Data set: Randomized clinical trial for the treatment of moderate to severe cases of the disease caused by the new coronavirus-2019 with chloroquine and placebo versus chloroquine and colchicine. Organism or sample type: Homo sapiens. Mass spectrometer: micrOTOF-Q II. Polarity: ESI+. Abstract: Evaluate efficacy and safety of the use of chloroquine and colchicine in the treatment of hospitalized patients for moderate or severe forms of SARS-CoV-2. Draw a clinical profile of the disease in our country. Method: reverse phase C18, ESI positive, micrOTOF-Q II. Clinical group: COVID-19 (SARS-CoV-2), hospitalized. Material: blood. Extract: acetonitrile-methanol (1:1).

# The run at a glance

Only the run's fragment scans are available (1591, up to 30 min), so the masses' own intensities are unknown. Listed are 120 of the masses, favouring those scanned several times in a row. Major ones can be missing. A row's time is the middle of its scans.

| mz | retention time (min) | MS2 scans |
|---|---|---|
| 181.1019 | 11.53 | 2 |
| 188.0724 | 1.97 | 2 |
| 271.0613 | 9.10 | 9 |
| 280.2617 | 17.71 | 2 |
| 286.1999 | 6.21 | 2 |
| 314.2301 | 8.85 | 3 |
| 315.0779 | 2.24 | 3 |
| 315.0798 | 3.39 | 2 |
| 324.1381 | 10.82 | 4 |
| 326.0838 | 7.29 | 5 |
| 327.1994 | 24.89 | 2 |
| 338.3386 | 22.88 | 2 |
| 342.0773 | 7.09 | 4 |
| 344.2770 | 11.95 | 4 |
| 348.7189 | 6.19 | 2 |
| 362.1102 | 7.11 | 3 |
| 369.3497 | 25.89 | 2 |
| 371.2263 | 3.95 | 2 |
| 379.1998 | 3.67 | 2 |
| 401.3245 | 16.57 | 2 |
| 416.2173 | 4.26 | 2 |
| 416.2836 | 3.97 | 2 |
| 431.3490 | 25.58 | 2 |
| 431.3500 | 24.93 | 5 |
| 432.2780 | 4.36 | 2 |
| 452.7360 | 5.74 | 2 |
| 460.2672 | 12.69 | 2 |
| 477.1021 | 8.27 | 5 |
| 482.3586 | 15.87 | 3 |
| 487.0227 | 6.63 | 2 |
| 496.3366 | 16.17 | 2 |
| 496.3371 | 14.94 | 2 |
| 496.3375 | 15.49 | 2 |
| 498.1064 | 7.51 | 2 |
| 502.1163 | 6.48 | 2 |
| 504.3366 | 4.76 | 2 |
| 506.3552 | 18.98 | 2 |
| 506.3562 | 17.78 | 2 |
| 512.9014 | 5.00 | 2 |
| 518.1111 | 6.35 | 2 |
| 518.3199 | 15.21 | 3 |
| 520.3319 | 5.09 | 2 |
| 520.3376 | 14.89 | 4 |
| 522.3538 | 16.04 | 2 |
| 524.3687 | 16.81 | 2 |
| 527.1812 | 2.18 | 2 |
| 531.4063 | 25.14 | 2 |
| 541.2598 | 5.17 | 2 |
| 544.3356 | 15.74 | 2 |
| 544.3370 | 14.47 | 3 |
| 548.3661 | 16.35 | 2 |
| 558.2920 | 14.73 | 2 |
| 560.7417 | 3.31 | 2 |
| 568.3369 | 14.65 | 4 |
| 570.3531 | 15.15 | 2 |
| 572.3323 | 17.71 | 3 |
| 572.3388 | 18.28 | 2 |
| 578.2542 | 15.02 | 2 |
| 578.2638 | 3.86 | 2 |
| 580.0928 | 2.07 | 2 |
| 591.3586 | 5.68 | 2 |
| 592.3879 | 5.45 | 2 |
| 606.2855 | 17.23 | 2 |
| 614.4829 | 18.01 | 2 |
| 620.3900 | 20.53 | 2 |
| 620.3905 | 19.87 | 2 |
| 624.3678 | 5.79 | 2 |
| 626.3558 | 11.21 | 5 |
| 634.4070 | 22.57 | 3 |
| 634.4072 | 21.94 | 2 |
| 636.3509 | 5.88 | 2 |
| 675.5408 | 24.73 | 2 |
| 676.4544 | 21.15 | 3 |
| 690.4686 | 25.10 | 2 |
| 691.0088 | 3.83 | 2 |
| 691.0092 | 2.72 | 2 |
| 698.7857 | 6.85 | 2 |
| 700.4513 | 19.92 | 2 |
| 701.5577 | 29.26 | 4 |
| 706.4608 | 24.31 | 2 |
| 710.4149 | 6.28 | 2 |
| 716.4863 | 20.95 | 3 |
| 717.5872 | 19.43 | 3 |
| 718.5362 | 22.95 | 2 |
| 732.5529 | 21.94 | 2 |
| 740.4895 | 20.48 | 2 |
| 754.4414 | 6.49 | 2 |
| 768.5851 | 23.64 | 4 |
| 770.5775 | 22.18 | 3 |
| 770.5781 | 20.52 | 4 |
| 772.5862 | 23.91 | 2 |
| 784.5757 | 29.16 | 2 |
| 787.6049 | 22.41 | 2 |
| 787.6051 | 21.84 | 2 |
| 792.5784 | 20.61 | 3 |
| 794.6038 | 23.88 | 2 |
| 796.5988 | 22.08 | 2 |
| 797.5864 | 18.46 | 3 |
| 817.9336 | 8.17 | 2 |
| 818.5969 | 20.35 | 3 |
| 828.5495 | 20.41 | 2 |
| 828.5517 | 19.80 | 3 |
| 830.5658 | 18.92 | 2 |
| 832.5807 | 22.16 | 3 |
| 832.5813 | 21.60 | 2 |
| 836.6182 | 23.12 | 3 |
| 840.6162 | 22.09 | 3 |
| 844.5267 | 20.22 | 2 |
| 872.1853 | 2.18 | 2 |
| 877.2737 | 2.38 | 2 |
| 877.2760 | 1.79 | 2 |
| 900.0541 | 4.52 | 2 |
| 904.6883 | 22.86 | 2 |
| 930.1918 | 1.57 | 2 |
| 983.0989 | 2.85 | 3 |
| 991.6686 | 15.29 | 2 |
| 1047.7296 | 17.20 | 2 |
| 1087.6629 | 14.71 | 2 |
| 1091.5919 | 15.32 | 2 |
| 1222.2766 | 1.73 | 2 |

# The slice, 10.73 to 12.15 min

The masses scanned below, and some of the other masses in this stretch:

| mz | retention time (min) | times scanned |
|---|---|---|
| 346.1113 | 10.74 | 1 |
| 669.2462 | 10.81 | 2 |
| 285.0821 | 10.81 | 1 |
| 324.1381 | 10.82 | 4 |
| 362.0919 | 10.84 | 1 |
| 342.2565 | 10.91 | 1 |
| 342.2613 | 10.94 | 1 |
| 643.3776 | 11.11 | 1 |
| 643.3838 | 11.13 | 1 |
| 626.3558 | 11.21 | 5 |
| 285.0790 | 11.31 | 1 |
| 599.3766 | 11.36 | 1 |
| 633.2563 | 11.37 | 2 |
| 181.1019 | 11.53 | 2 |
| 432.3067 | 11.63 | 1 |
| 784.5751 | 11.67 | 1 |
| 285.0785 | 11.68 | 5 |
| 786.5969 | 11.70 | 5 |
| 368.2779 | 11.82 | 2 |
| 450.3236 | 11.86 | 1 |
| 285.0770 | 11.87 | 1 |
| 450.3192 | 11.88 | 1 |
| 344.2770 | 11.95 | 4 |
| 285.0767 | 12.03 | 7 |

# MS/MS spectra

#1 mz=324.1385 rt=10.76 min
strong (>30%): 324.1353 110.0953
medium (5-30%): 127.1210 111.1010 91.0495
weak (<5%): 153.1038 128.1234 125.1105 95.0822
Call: [M+H]+ of C15H21N3O3S. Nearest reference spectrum Gliclazide, Cc1ccc(S(=O)(=O)NC(=O)NN2CC3CCCC3C2)cc1; the fit is partial, so an isomer is as likely.
Peaks:
  91.0495 C2H7N2O2+
  110.0953 C7H12N+
  127.1210 C7H15N2+
  324.1353 C15H22N3O3S+ precursor

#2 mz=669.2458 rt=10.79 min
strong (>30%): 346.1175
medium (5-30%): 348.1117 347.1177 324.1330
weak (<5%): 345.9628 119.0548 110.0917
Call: Elutes with scan 1, and together they fit one molecule, C15H21N3O3S, as [M+H]+ there and [2M+Na]+ here. [2M+Na]+ of C15H21N3O3S, probably Gliclazide, Cc1ccc(S(=O)(=O)NC(=O)NN2CC3CCCC3C2)cc1. This ion alone may not settle the call. (p = 0.87)

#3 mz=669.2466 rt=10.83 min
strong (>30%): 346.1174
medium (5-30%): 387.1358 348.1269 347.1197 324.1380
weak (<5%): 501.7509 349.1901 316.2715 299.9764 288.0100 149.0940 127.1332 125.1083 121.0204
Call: Comes out with scan 1, and the two masses fit one molecule, C15H21N3O3S, as [M+H]+ there and [2M+Na]+ here. [2M+Na]+ of C15H21N3O3S, probably Gliclazide, Cc1ccc(S(=O)(=O)NC(=O)NN2CC3CCCC3C2)cc1. This ion alone may not settle the call. (p = 0.86)

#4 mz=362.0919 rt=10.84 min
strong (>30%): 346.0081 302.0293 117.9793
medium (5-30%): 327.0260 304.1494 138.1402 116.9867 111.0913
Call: Appears at about the same time as scan 2, and together they fit one molecule, C15H21N3O3S, as [2M+Na]+ there and [M+K]+ here. That would make the ion C15H21KN3O3S+.

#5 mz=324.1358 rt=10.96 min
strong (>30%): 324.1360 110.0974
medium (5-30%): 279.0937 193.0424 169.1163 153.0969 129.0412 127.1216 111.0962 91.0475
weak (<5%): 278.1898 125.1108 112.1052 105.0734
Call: Appears at about the same time as scan 2, and together they fit one molecule, C15H21N3O3S, as [2M+Na]+ there and [M+H]+ here. [M+H]+ of C15H21N3O3S, probably Gliclazide, Cc1ccc(S(=O)(=O)NC(=O)NN2CC3CCCC3C2)cc1. (p = 0.87).
Possible structures for C15H21N3O3S [M+H]+ (probability):
  Gliclazide, Cc1ccc(S(=O)(=O)NC(=O)NN2CC3CCCC3C2)cc1, p=0.87
  Cc1ccccc1S(=O)(=O)NC(=O)NN1CC2CCCC2C1, p=0.11
  none of these, p=0.02
Peaks:
  105.0734 C5H13S+
  110.0974 C7H12N+ (piece *N1CC2CCCC2C1)
  127.1216 C7H15N2+ (piece *NN1CC2CCCC2C1)
  193.0424 C9H9N2OS+
  324.1360 C15H22N3O3S+ precursor

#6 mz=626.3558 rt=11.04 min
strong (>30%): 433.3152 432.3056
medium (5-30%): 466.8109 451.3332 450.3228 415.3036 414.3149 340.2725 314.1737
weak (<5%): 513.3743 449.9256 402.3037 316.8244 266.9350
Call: Likely formula C32H51NO11 ([M+H]+, ion C32H52NO11+). A better scan would help confirm this. (p = 0.89).
Possible structures for C32H51NO11 [M+H]+ (probability):
  Glycochenodeoxycholic acid 3-glucuronide, CC(CCC(=O)NCC(=O)O)C1CCC2C3C(O)CC4CC(OC5OC(C(=O)O)C(O)C(O)C5O)CCC4(C)C3CCC12C, p=0.21
  CC(CCC(=O)NCC(=O)O)C1CCC2C3CCC4CC(OC5OC(C(=O)O)C(O)C(O)C5O)CCC4(C)C3CC(O)C12C (in silico), p=0.04
  none of these, p=0.75
Peaks:
  314.1737 C19H24NO3+
  414.3149 C30H40N+
  415.3036 C23H43O6+
  433.3152 C23H45O7+
  450.3228 C26H44NO5+

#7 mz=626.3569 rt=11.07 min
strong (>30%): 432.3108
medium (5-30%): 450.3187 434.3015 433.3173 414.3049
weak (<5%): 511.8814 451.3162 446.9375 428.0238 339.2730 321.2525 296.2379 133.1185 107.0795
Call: Likely formula C32H51NO11 ([M+H]+, ion C32H52NO11+). (p = 0.89).
Possible structures for C32H51NO11 [M+H]+ (probability):
  Glycochenodeoxycholic acid 3-glucuronide, CC(CCC(=O)NCC(=O)O)C1CCC2C3C(O)CC4CC(OC5OC(C(=O)O)C(O)C(O)C5O)CCC4(C)C3CCC12C, p=0.24
  CC(CCC(=O)NCC(=O)O)C1CCC2C3CCC4CC(OC5OC(C(=O)O)C(O)C(O)C5O)CCC4(C)C3CC(O)C12C (in silico), p=0.04
  none of these, p=0.72
Peaks:
  432.3108 C26H42NO4+
  434.3015 C29H40NO2+
  450.3187 C26H44NO5+
  451.3162 C30H43O3+

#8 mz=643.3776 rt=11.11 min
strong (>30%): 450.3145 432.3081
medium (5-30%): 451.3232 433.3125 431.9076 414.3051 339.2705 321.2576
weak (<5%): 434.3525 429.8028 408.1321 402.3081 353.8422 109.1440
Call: Likely formula C32H51NO11 ([M+NH4]+, ion C32H55N2O11+). (p = 0.82).
Possible structures for C32H51NO11 [M+NH4]+ (probability):
  Glycochenodeoxycholic acid 3-glucuronide, CC(CCC(=O)NCC(=O)O)C1CCC2C3C(O)CC4CC(OC5OC(C(=O)O)C(O)C(O)C5O)CCC4(C)C3CCC12C, p=0.18
  CC(CCC(=O)NCC(=O)O)C1CCC2C3CCC4CC(OC5OC(C(=O)O)C(O)C(O)C5O)CCC4(C)C3CC(O)C12C (in silico), p=0.07
  none of these, p=0.75
Peaks:
  321.2576 C24H33+
  339.2705 C24H35O+
  432.3081 C26H42NO4+

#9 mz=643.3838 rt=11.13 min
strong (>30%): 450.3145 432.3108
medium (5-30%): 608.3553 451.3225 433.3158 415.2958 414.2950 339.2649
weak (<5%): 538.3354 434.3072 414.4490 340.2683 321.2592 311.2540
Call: Comes out with scan 6, and the two masses fit one molecule, C32H51NO11, as [M+H]+ there and [M+NH4]+ here. So this ion is probably C32H55N2O11+.
Possible structures for C32H51NO11 [M+NH4]+ (probability):
  Glycochenodeoxycholic acid 3-glucuronide, CC(CCC(=O)NCC(=O)O)C1CCC2C3C(O)CC4CC(OC5OC(C(=O)O)C(O)C(O)C5O)CCC4(C)C3CCC12C, p=0.13
  CC(CCC(=O)NCC(=O)O)C1CCC2C3CCC4CC(OC5OC(C(=O)O)C(O)C(O)C5O)CCC4(C)C3CC(O)C12C (in silico), p=0.05
  none of these, p=0.82
Peaks:
  432.3108 C26H42NO4+

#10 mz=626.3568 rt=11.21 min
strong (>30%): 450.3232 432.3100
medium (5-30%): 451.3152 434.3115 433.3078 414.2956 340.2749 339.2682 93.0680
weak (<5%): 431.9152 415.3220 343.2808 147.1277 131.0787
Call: Likely formula C32H51NO11 ([M+H]+, ion C32H52NO11+). (p = 0.90).
Possible structures for C32H51NO11 [M+H]+ (probability):
  Glycochenodeoxycholic acid 3-glucuronide, CC(CCC(=O)NCC(=O)O)C1CCC2C3C(O)CC4CC(OC5OC(C(=O)O)C(O)C(O)C5O)CCC4(C)C3CCC12C, p=0.24
  CC(CCC(=O)NCC(=O)O)C1CCC2C3CCC4CC(OC5OC(C(=O)O)C(O)C(O)C5O)CCC4(C)C3CC(O)C12C (in silico), p=0.04
  none of these, p=0.72
Peaks:
  93.0680 C7H9+
  339.2682 C24H35O+
  432.3100 C26H42NO4+
  433.3078 C30H41O2+
  450.3232 C26H44NO5+
  451.3152 C30H43O3+

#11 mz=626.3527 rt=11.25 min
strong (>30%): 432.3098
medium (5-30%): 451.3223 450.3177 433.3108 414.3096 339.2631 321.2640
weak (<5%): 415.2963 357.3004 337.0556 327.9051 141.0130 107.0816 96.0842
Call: Likely formula C32H51NO11 ([M+H]+, ion C32H52NO11+). A better scan would help confirm this. (p = 0.89).
Possible structures for C32H51NO11 [M+H]+ (probability):
  Glycochenodeoxycholic acid 3-glucuronide, CC(CCC(=O)NCC(=O)O)C1CCC2C3C(O)CC4CC(OC5OC(C(=O)O)C(O)C(O)C5O)CCC4(C)C3CCC12C, p=0.21
  CC(CCC(=O)NCC(=O)O)C1CCC2C3CCC4CC(OC5OC(C(=O)O)C(O)C(O)C5O)CCC4(C)C3CC(O)C12C (in silico), p=0.04
  none of these, p=0.75
Peaks:
  321.2640 C17H37O5+
  432.3098 C26H42NO4+
  450.3177 C26H44NO5+

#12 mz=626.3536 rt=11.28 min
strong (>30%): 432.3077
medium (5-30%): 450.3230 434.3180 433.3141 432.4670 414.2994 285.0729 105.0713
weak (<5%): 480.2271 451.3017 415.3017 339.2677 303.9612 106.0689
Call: Likely formula C32H51NO11 ([M+H]+, ion C32H52NO11+). (p = 0.80).
Peaks:
  285.0729 C16H13O5+
  339.2677 C24H35O+
  414.2994 C26H40NO3+
  432.3077 C26H42NO4+
  433.3141 C23H45O7+
  450.3230 C26H44NO5+
  451.3017 C26H43O6+

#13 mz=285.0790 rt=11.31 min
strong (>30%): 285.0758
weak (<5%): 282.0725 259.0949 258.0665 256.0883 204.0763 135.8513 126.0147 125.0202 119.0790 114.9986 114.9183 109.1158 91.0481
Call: Precursor loses HCN to 258.0665.

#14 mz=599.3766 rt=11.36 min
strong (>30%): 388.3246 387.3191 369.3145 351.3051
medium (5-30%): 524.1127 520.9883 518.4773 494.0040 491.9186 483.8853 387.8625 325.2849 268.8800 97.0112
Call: Best ion formula, uncertain: C32H55O10+.

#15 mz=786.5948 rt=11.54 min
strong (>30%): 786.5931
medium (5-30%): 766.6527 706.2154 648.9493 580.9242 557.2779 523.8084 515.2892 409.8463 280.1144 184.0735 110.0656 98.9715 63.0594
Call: PC 36:2, C44H84NO8P, [M+H]+; phosphatidylcholine by its class-specific fragments.

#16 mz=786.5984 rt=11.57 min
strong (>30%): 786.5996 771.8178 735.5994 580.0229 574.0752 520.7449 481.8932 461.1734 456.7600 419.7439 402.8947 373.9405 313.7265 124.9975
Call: Best ion formula, uncertain: C44H85NO8P+. Much of the strong signal is not assigned to this ion.

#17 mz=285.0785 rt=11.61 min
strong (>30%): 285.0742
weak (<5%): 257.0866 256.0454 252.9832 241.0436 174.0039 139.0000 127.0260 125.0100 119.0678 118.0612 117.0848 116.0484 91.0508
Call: Candidate ion formulas, none certain: C8H14N4NaO6+ 0.10.

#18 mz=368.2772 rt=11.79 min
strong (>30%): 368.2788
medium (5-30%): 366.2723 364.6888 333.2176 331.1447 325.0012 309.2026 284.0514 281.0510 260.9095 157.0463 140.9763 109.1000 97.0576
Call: Precursor loses C3H9N to 309.2026.

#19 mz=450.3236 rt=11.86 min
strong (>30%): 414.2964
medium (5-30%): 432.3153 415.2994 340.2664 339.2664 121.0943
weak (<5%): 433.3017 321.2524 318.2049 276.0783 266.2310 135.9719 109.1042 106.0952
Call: Likely formula C26H43NO5 ([M+H]+, ion C26H44NO5+). (p = 0.93). Likely class: Steroids and steroid derivatives.
Peaks:
  318.2049 C19H28NO3+
  339.2664 C24H35O+
  414.2964 C26H40NO3+ (2 H2O lost)

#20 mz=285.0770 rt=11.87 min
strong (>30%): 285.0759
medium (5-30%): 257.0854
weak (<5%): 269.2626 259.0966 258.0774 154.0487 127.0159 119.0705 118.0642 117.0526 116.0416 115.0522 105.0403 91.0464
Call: Best ion formula, uncertain: C16H14ClN2O+. A better scan would help confirm this.

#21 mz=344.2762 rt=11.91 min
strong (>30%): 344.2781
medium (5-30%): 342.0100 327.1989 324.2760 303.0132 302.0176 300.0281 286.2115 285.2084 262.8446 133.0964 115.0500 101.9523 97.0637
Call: Best ion formula, uncertain: C19H38NO4+. A better scan would help confirm this.

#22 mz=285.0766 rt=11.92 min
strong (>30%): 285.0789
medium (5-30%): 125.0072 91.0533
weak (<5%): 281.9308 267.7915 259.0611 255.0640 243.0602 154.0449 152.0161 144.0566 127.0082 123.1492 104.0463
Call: Best ion formula, uncertain: C16H14ClN2O+. A better scan would help confirm this.

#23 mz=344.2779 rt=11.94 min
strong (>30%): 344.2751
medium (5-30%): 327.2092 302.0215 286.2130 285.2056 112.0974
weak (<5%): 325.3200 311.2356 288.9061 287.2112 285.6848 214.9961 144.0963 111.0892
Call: Best ion formula, uncertain: C19H38NO4+.

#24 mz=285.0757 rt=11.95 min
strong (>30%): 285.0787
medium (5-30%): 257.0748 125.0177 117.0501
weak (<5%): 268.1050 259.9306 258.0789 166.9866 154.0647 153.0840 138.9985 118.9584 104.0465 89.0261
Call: Best ion formula, uncertain: C16H14ClN2O+. A better scan would help confirm this.

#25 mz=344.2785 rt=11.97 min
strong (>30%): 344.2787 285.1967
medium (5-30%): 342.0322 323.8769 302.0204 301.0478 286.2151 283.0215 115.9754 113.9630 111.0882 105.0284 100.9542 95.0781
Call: Best ion formula, uncertain: C19H38NO4+. A better scan would help confirm this.

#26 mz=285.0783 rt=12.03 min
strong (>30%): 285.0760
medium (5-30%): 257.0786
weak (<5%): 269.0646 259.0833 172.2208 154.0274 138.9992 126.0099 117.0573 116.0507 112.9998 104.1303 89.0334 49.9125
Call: Likely formula C16H13ClN2O ([M+H]+, ion C16H14ClN2O+).

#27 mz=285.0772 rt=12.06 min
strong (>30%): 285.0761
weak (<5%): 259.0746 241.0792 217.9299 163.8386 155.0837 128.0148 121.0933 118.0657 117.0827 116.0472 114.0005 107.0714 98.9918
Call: Best ion formula, uncertain: C16H14ClN2O+. A better scan would help confirm this.

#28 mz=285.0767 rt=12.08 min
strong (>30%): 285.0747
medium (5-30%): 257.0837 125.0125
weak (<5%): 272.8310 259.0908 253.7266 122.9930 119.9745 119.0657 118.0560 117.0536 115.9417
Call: Best ion formula, uncertain: C16H14ClN2O+. A better scan would help confirm this.

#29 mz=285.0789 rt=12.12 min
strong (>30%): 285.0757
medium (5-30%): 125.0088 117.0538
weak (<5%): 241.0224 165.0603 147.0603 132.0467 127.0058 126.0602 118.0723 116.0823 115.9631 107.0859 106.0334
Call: Best ion formula, uncertain: C16H14ClN2O+. A better scan would help confirm this.

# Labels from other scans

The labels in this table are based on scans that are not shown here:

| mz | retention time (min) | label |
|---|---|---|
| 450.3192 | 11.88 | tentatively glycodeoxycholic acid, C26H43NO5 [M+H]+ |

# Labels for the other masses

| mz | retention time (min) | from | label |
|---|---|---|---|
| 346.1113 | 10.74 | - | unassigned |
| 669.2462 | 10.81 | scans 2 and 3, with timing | probably [2M+Na]+ of the molecule that gives 324.1381 (likely Gliclazide) |
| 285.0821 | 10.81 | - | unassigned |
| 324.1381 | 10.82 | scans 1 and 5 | likely Gliclazide, C15H21N3O3S [M+H]+ |
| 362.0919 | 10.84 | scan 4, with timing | probably [M+K]+ of the molecule that gives 324.1381 (likely Gliclazide) |
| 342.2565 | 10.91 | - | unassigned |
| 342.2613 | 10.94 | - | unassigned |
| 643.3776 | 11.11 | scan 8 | probably C32H51NO11 [M+NH4]+ |
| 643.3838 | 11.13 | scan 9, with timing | probably [M+NH4]+ of the molecule that gives 626.3558 (C32H51NO11) |
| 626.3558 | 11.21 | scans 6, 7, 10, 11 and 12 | probably C32H51NO11 [M+H]+ |
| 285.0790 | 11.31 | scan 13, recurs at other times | unassigned (perhaps background, or a peak's tail) |
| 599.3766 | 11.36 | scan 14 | tentatively C32H55O10+ |
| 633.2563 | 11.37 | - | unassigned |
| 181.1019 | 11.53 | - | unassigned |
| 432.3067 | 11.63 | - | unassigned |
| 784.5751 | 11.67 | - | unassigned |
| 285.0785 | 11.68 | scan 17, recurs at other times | unassigned (perhaps background, or a peak's tail) |
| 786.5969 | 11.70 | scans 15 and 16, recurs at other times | PC 36:2, C44H84NO8P [M+H]+ (perhaps background, or a peak's tail) |
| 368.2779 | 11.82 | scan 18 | unassigned |
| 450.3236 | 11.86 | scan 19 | probably C26H43NO5 [M+H]+ |
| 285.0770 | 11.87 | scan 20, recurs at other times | tentatively C16H14ClN2O+ (perhaps background, or a peak's tail) |
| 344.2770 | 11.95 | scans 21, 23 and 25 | tentatively C19H38NO4+ |
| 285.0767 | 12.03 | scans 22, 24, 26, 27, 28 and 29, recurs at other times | probably C16H13ClN2O [M+H]+ (perhaps background, or a peak's tail) |

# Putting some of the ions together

- At 10.82 min, 3 masses probably come from one molecule, likely Gliclazide (C15H21N3O3S): 324.1381 [M+H]+, 362.0919 [M+K]+ and 669.2462 [2M+Na]+.
- At 11.21 min, 2 masses probably come from one molecule, C32H51NO11: 626.3558 [M+H]+ and 643.3838 [M+NH4]+.